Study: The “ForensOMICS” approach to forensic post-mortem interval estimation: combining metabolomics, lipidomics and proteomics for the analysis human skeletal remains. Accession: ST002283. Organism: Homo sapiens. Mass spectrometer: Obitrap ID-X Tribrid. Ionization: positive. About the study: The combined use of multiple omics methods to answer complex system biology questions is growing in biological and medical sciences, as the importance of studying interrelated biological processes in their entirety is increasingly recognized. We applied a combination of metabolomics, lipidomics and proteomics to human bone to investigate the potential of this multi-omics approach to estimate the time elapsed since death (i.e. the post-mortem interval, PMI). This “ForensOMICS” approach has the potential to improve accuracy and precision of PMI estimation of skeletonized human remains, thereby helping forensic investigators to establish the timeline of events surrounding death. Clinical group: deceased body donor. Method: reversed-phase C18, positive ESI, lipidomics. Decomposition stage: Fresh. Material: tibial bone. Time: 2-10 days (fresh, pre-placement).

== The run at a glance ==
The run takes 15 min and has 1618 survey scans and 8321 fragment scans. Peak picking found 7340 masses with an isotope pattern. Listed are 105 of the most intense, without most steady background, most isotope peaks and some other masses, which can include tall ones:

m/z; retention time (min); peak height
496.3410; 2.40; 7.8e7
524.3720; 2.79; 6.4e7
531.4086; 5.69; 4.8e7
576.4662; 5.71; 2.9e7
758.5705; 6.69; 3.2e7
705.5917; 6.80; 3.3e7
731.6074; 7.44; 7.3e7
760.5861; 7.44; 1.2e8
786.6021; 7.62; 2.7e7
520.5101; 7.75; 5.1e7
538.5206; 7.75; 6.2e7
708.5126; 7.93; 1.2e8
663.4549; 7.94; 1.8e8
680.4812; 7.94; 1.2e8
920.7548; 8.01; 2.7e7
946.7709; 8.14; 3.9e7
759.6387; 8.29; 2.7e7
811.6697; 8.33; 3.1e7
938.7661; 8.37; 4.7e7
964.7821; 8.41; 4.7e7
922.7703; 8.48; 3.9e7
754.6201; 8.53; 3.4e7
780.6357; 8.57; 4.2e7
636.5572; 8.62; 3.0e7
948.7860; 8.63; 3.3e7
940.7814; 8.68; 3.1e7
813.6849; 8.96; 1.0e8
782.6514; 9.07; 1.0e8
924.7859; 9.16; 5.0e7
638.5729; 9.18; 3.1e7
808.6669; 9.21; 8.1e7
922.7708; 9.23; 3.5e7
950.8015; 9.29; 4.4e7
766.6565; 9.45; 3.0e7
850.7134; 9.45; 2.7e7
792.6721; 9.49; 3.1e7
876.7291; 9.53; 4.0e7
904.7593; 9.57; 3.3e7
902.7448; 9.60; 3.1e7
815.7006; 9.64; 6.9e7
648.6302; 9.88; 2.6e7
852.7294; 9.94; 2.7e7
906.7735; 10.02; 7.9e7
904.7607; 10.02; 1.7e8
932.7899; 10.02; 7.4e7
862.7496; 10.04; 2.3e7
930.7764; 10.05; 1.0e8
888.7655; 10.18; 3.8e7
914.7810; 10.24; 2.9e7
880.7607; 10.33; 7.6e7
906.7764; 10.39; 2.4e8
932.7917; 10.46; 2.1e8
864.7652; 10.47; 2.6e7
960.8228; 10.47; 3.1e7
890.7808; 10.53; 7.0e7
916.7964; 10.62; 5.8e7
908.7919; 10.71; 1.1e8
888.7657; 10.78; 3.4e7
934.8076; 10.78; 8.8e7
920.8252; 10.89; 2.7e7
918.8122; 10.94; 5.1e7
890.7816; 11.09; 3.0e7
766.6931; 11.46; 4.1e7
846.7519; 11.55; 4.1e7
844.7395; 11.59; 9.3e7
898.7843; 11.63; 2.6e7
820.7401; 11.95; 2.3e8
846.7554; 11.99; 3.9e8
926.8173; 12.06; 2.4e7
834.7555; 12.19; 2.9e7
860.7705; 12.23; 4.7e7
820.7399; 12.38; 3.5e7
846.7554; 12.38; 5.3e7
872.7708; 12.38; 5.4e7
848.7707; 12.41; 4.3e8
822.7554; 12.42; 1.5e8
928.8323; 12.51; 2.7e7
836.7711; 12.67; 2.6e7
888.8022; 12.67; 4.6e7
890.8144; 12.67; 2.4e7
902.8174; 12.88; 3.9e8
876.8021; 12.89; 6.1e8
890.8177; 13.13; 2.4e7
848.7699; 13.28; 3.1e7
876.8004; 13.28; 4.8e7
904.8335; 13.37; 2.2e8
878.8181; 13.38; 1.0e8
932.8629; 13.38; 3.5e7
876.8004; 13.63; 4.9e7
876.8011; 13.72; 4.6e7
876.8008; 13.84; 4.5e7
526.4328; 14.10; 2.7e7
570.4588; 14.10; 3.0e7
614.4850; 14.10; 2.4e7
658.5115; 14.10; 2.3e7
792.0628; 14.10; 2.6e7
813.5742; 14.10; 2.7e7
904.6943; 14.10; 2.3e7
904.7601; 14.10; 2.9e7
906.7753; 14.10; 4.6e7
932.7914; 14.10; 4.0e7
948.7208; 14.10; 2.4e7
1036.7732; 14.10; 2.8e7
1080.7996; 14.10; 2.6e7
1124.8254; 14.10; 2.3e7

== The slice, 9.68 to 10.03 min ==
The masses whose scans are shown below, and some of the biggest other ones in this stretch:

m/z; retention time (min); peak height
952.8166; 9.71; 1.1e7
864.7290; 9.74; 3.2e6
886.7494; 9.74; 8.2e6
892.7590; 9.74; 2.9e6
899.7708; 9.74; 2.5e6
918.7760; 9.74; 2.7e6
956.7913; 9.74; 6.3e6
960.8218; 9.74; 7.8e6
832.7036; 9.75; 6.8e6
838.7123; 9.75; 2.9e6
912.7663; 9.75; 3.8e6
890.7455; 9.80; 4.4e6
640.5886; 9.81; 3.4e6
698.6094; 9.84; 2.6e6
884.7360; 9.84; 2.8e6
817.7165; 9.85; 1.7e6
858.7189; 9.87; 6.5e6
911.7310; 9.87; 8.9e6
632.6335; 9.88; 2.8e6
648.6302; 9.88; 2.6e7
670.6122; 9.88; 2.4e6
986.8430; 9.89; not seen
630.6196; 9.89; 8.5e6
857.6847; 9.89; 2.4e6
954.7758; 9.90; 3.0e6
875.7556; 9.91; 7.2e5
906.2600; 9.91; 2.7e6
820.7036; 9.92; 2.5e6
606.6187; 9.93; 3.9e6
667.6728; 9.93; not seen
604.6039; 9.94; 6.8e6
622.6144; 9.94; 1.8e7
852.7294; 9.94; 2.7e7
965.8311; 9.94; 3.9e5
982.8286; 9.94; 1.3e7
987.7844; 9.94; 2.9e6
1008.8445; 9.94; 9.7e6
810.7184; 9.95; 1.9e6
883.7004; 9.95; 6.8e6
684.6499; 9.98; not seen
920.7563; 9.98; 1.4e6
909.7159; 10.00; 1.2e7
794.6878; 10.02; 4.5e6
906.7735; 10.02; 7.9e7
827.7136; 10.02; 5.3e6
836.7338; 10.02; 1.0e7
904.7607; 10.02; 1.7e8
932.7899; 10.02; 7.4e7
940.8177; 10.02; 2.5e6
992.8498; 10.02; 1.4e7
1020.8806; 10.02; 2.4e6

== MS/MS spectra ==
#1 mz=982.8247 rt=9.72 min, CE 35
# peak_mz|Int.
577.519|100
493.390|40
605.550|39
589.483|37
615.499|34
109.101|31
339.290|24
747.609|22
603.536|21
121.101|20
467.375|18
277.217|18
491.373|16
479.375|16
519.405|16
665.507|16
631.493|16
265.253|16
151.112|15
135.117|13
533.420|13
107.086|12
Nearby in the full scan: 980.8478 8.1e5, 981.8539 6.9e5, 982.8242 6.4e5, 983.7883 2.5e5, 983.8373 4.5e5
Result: Small ions: 151.112 C10H15O+, 109.101 C8H13+, 107.086 C8H11+.

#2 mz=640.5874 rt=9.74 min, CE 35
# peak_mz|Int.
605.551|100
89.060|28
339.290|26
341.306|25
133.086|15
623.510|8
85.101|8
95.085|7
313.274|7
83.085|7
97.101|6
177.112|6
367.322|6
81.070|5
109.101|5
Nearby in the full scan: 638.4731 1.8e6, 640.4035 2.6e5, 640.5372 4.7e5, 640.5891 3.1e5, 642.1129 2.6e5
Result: Ion C39H78NO5+, likely [M+NH4]+ of C39H74O5; structure open. Estimated probability 1.00. Likely class: Glycerolipids. The spectrum may be mixed.
Fragment ions:
- m/z 81.070 C6H9+
- m/z 83.085 C6H11+
- m/z 85.101 C6H13+
- m/z 95.085 C7H11+
- m/z 97.101 C7H13+
- m/z 109.101 C8H13+
- m/z 313.274 C19H37O3+
- m/z 339.290 C21H39O3+
- m/z 341.306 C21H41O3+
- m/z 367.322 C23H43O3+
- m/z 605.551 C39H73O4+ (H2O + NH3 lost)

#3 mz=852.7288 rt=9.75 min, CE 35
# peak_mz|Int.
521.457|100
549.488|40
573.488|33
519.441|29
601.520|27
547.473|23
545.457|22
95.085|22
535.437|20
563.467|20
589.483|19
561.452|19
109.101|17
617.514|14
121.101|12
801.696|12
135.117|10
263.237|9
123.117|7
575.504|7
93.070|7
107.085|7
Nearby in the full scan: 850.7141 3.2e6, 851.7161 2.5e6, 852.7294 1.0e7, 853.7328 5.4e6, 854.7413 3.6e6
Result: Ion C51H98NO8+, likely [M+NH4]+ of C51H94O8; structure open. Estimated probability 0.72.
Fragment ions:
- m/z 93.070 C7H9+
- m/z 95.085 C7H11+
- m/z 107.085 C8H11+
- m/z 109.101 C8H13+
- m/z 123.117 C9H15+
- m/z 263.237 C18H31O+
- m/z 519.441 C33H59O4+
- m/z 521.457 C33H61O4+
- m/z 535.437 C33H59O5+
- m/z 547.473 C35H63O4+
- m/z 549.488 C35H65O4+
- m/z 563.467 C35H63O5+
- m/z 575.504 C37H67O4+

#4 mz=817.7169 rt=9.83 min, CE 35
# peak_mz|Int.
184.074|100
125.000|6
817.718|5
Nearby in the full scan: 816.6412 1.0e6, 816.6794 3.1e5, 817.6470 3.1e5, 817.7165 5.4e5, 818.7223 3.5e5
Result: sphingomyelin; SM 42:0;O2; C47H97N2O6P; [M+H]+.
Fragment ions:
- m/z 125.000 C2H6O4P+
- m/z 184.074 C5H15NO4P+
- m/z 817.718 precursor

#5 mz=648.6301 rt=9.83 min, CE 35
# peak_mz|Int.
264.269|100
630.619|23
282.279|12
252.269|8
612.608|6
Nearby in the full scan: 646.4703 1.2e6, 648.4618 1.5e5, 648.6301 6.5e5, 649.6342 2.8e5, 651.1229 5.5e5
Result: Fragments are those of a ceramide. Mass fits Cer 18:1;O2/24:1, C42H81NO3, as [M+H]+.
Fragment ions:
- m/z 252.269 C17H34N+
- m/z 264.269 C18H34N+
- m/z 282.279 C18H36NO+
- m/z 612.608 C42H78NO+ (2 H2O lost)
- m/z 630.619 C42H80NO2+ (H2O lost)

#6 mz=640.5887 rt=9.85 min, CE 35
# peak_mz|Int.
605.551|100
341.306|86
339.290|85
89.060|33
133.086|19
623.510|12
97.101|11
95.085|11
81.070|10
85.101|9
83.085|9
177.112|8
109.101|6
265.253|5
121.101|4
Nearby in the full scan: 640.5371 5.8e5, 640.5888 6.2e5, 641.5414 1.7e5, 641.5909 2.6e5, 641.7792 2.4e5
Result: Fragments are those of a diacylglycerol. Mass fits DG 18:0_18:1, C39H74O5, as [M+NH4]+.
Fragment ions:
- m/z 81.070 C6H9+
- m/z 83.085 C6H11+
- m/z 85.101 C6H13+
- m/z 95.085 C7H11+
- m/z 97.101 C7H13+
- m/z 109.101 C8H13+
- m/z 265.253 C18H33O+
- m/z 339.290 C21H39O3+
- m/z 341.306 C21H41O3+
- m/z 605.551 C39H73O4+ (H2O + NH3 lost)

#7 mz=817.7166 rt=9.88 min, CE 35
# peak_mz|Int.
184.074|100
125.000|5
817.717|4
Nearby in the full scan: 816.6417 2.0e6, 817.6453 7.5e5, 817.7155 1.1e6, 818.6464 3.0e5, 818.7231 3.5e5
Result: sphingomyelin; SM 42:0;O2; C47H97N2O6P; [M+H]+.
Fragment ions:
- m/z 125.000 C2H6O4P+
- m/z 184.074 C5H15NO4P+
- m/z 817.717 precursor

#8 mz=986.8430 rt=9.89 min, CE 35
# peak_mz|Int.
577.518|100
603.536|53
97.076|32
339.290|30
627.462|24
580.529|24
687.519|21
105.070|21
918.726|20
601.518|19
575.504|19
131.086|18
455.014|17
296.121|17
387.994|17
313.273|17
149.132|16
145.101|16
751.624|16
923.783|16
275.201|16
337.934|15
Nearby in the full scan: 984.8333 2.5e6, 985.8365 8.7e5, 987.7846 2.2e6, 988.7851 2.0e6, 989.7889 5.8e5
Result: Small ions: 149.132 C11H17+, 145.101 C11H13+, 131.086 C10H11+, 105.070 C8H9+, 97.076 C5H9N2+.

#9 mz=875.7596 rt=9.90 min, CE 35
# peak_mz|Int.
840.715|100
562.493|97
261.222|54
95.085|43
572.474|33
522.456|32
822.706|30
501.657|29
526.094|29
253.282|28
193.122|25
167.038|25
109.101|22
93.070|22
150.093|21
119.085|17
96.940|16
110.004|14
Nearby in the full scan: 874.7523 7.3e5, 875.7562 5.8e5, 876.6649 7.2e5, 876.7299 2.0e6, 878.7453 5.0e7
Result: Small ions: 119.085 C9H11+, 109.101 C8H13+, 95.085 C7H11+, 93.070 C7H9+.

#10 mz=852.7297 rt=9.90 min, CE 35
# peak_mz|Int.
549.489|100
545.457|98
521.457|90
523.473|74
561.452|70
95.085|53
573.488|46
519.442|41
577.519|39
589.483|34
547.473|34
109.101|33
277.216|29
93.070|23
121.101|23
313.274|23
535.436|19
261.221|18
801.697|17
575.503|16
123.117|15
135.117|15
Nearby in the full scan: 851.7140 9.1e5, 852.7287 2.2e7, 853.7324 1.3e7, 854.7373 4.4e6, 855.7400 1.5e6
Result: Ion C51H98NO8+, likely [M+NH4]+ of C51H94O8; structure open. Estimated probability 0.71.
Fragment ions:
- m/z 93.070 C7H9+
- m/z 95.085 C7H11+
- m/z 109.101 C8H13+
- m/z 123.117 C9H15+
- m/z 261.221 C18H29O+
- m/z 277.216 C18H29O2+
- m/z 313.274 C19H37O3+
- m/z 519.442 C33H59O4+
- m/z 521.457 C33H61O4+
- m/z 523.473 C33H63O4+
- m/z 535.436 C33H59O5+
- m/z 547.473 C35H63O4+
- m/z 549.489 C35H65O4+
- m/z 575.503 C37H67O4+
- m/z 577.519 C37H69O4+

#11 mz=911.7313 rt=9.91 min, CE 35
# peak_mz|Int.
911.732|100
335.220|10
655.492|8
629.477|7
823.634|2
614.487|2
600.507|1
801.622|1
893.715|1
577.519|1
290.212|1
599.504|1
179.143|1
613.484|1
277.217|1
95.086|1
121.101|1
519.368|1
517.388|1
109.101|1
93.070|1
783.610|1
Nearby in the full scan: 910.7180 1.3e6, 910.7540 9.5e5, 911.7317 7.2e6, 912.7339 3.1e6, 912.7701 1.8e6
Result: Ion formula probably C55H100NaO8+.
Fragment ions:
- m/z 93.070 C7H9+
- m/z 95.086 C7H11+
- m/z 109.101 C8H13+
- m/z 179.143 C12H19O+
- m/z 277.217 C18H29O2+
- m/z 335.220 C18H32NaO4+
- m/z 519.368 C31H51O6+
- m/z 599.504 C39H67O4+
- m/z 613.484 C39H65O5+
- m/z 614.487 C37H67NaO5+•
- m/z 655.492 C39H68NaO6+
- m/z 783.610 C47H84NaO7+
- m/z 911.732 precursor

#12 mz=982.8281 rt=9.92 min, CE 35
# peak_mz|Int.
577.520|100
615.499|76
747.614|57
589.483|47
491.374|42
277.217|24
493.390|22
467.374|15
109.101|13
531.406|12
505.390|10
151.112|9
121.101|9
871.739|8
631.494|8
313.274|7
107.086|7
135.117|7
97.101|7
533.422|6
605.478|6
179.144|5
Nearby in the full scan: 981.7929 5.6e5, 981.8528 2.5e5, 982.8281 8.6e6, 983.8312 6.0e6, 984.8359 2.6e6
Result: Small ions: 151.112 C10H15O+, 109.101 C8H13+, 107.086 C8H11+, 97.101 C7H13+.

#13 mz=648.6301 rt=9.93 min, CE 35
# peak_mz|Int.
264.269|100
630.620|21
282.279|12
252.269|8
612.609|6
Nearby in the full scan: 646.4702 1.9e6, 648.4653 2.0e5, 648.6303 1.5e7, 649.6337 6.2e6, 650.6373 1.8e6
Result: Level 3: Cer 18:1;O2/24:1 | C42H81NO3 | [M+H]+.
Fragment ions:
- m/z 252.269 C17H34N+
- m/z 264.269 C18H34N+
- m/z 282.279 C18H36NO+
- m/z 612.609 C42H78NO+ (2 H2O lost)
- m/z 630.620 C42H80NO2+ (H2O lost)

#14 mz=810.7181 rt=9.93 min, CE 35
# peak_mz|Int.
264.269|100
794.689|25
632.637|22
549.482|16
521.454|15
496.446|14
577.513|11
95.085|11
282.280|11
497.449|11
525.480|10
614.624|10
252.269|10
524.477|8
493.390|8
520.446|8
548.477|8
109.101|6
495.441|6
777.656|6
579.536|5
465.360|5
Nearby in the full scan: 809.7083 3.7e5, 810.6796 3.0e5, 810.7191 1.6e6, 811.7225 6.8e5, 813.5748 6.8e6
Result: Ion C49H96NO7+, likely [M+H]+ of C49H95NO7; structure open. Estimated probability 0.76.
Candidates for C49H95NO7 [M+H]+, with the chance of each:
- CCCCCCCCCCCCCC=CC(O)C(COC1CC(CO)C(O)C(O)C1O)NC(=O)CCCCCCCCCCCCCCCCCCCCCCC (in silico) 0.07
- CCCCCCCCCCCCCC=CC(O)C(COC1OC(CO)C(O)C(O)C1C)NC(=O)CCCCCCCCCCCCCCCCCCCCCCC (in silico) 0.07
- CCCCCCCCCCCCCC=CC(O)C(COC1OC(CC)C(O)C(O)C1O)NC(=O)CCCCCCCCCCCCCCCCCCCCCCC (in silico) 0.03
- something else 0.83
Fragment ions:
- m/z 95.085 C7H11+
- m/z 109.101 C8H13+
- m/z 252.269 C17H34N+
- m/z 264.269 C18H34N+
- m/z 282.280 C18H36NO+
- m/z 495.441 C31H59O4+
- m/z 579.536 C37H71O4+
- m/z 614.624 C42H80NO+
- m/z 794.689 C48H92NO7+ (CH4 lost)

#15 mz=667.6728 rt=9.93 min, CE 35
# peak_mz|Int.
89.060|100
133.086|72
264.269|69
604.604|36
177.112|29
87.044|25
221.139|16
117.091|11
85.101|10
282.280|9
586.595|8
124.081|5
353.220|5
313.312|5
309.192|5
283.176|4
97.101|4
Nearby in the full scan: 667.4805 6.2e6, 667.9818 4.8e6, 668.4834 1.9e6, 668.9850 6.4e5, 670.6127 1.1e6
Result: A weak lead: Cer 42:1;O2, C42H83NO3, [M+NH4]+. A better scan would help confirm this. Estimated probability 0.83.
Fragment ions:
- m/z 85.101 C6H13+
- m/z 87.044 C4H7O2+
- m/z 97.101 C7H13+
- m/z 117.091 C6H13O2+
- m/z 264.269 C18H34N+
- m/z 282.280 C18H36NO+
- m/z 604.604 C40H78NO2+

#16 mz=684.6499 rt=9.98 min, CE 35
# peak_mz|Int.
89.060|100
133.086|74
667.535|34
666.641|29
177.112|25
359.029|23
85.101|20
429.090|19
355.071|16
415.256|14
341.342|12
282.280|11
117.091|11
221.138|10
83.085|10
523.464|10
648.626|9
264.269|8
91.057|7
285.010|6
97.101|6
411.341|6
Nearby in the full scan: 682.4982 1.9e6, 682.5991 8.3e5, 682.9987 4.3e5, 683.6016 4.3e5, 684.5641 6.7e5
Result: Probably Cer 42:0;O4, C42H85NO5, as [M+H]+. Estimated probability 0.90.
Fragment ions:
- m/z 83.085 C6H11+
- m/z 85.101 C6H13+
- m/z 97.101 C7H13+
- m/z 117.091 C6H13O2+
- m/z 264.269 C18H34N+
- m/z 282.280 C18H36NO+
- m/z 341.342 C22H45O2+
- m/z 666.641 C42H84NO4+ (H2O lost)

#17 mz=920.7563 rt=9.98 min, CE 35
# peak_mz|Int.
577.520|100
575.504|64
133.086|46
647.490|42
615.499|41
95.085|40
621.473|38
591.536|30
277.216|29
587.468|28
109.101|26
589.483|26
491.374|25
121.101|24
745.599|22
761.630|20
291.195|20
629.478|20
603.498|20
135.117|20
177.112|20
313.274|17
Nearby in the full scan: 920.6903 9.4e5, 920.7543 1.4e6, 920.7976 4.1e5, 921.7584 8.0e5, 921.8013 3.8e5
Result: Ion formula probably C55H102NO9+. Another ion of the same compound would help confirm this. Estimated probability 0.62.
Fragment ions:
- m/z 95.085 C7H11+
- m/z 109.101 C8H13+
- m/z 277.216 C18H29O2+
- m/z 291.195 C18H27O3+
- m/z 313.274 C19H37O3+
- m/z 491.374 C30H51O5+
- m/z 575.504 C37H67O4+
- m/z 577.520 C37H69O4+
- m/z 587.468 C37H63O5+
- m/z 589.483 C37H65O5+
- m/z 591.536 C38H71O4+
- m/z 603.498 C38H67O5+
- m/z 615.499 C39H67O5+
- m/z 621.473 C37H65O7+
- m/z 647.490 C39H67O7+
- m/z 745.599 C46H81O7+
- m/z 761.630 C47H85O7+

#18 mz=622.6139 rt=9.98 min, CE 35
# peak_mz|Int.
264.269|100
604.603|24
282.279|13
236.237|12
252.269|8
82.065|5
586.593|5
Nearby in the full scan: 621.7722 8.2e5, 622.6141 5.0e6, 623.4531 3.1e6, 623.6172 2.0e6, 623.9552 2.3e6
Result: ceramide; Cer 18:1;O2/22:0; C40H79NO3; [M+H]+.
Fragment ions:
- m/z 82.065 C5H8N+
- m/z 236.237 C16H30N+
- m/z 252.269 C17H34N+
- m/z 264.269 C18H34N+
- m/z 282.279 C18H36NO+
- m/z 586.593 C40H76NO+ (2 H2O lost)
- m/z 604.603 C40H78NO2+ (H2O lost)

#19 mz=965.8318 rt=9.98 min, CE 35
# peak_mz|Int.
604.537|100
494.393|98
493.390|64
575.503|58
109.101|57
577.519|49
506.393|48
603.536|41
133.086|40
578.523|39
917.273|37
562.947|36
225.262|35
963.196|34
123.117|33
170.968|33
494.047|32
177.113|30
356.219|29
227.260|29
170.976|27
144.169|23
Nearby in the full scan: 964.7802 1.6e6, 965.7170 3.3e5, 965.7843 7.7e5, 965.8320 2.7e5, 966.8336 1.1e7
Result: Small ions: 123.117 C9H15+, 109.101 C8H13+. The spectrum may be mixed.

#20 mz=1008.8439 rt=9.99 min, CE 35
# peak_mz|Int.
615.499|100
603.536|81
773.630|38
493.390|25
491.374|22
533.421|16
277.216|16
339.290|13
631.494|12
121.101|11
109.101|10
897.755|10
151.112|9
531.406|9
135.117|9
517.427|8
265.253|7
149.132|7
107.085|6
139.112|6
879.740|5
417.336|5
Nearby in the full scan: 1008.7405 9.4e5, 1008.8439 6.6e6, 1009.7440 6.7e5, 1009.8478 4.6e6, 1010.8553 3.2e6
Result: Small ions: 151.112 C10H15O+, 149.132 C11H17+, 139.112 C9H15O+, 109.101 C8H13+, 107.085 C8H11+.

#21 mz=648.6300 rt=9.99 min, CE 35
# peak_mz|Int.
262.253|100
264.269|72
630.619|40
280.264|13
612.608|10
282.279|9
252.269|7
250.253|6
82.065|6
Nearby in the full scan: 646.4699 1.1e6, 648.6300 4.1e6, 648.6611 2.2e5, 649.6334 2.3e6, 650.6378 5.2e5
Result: Cer 42:2;O2, C42H81NO3, [M+H]+; ceramide by its class-specific fragments.
Fragment ions:
- m/z 82.065 C5H8N+
- m/z 250.253 C17H32N+
- m/z 252.269 C17H34N+
- m/z 262.253 C18H32N+
- m/z 264.269 C18H34N+
- m/z 280.264 C18H34NO+
- m/z 282.279 C18H36NO+
- m/z 612.608 C42H78NO+ (2 H2O lost)
- m/z 630.619 C42H80NO2+ (H2O lost)

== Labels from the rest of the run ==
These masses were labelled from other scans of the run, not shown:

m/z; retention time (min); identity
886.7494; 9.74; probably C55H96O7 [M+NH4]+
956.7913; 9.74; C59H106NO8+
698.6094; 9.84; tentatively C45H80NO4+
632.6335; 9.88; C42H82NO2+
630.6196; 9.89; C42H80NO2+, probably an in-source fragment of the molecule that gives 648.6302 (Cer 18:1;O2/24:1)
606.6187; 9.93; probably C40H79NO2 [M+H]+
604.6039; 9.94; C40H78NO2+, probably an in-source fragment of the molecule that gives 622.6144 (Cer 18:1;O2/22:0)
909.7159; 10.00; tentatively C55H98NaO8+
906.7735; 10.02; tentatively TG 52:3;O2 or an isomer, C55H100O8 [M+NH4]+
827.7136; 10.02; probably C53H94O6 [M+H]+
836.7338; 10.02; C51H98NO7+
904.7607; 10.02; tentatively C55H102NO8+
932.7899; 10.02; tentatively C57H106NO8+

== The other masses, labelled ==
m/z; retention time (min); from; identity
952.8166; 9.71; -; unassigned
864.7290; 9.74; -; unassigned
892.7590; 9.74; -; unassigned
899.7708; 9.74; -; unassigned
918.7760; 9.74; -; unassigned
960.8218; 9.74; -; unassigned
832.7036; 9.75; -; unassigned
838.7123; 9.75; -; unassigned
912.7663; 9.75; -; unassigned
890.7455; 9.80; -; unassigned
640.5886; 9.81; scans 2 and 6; DG 18:0_18:1, C39H74O5 [M+NH4]+
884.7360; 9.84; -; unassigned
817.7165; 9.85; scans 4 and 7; SM 42:0;O2, C47H97N2O6P [M+H]+
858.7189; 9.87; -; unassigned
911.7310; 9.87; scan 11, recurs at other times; tentatively C55H100NaO8+ (perhaps background, or a peak's tail)
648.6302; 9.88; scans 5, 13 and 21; Cer 18:1;O2/24:1, C42H81NO3 [M+H]+
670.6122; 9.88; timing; probably [M+Na]+ of the molecule that gives 648.6302 (Cer 18:1;O2/24:1)
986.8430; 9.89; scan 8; unassigned
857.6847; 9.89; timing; probably [M+Na]+ of the molecule that gives 852.7294 (C51H94O8)
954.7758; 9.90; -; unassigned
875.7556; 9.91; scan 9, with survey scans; probably an isotope peak of 874.7527
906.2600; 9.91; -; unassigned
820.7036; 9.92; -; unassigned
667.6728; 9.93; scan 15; tentatively Cer 42:1;O2, C42H83NO3 [M+NH4]+ (not in the survey scan, so doubtful)
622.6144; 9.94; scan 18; Cer 18:1;O2/22:0, C40H79NO3 [M+H]+
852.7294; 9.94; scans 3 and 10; probably C51H94O8 [M+NH4]+
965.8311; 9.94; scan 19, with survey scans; probably an isotope peak of 964.8257
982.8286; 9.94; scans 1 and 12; unassigned
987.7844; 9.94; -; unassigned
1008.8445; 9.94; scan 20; unassigned
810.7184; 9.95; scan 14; probably C49H95NO7 [M+H]+
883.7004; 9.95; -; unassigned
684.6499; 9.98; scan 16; likely Cer 42:0;O4, C42H85NO5 [M+H]+ (not in the survey scan, so doubtful)
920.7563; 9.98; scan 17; tentatively C55H102NO9+
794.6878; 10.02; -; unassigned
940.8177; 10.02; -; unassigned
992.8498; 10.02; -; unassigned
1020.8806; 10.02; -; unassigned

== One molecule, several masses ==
- At 9.88 min, 3 masses probably come from one molecule, Cer 18:1;O2/24:1 (C42H81NO3): 648.6302 [M+H]+, 670.6122 [M+Na]+ and 630.6196 fragment.
- At 9.94 min, 2 masses probably come from one molecule, Cer 18:1;O2/22:0 (C40H79NO3): 622.6144 [M+H]+ and 604.6039 fragment.
- At 9.94 min, 2 masses probably come from one molecule, C51H94O8: 852.7294 [M+NH4]+ and 857.6847 [M+Na]+.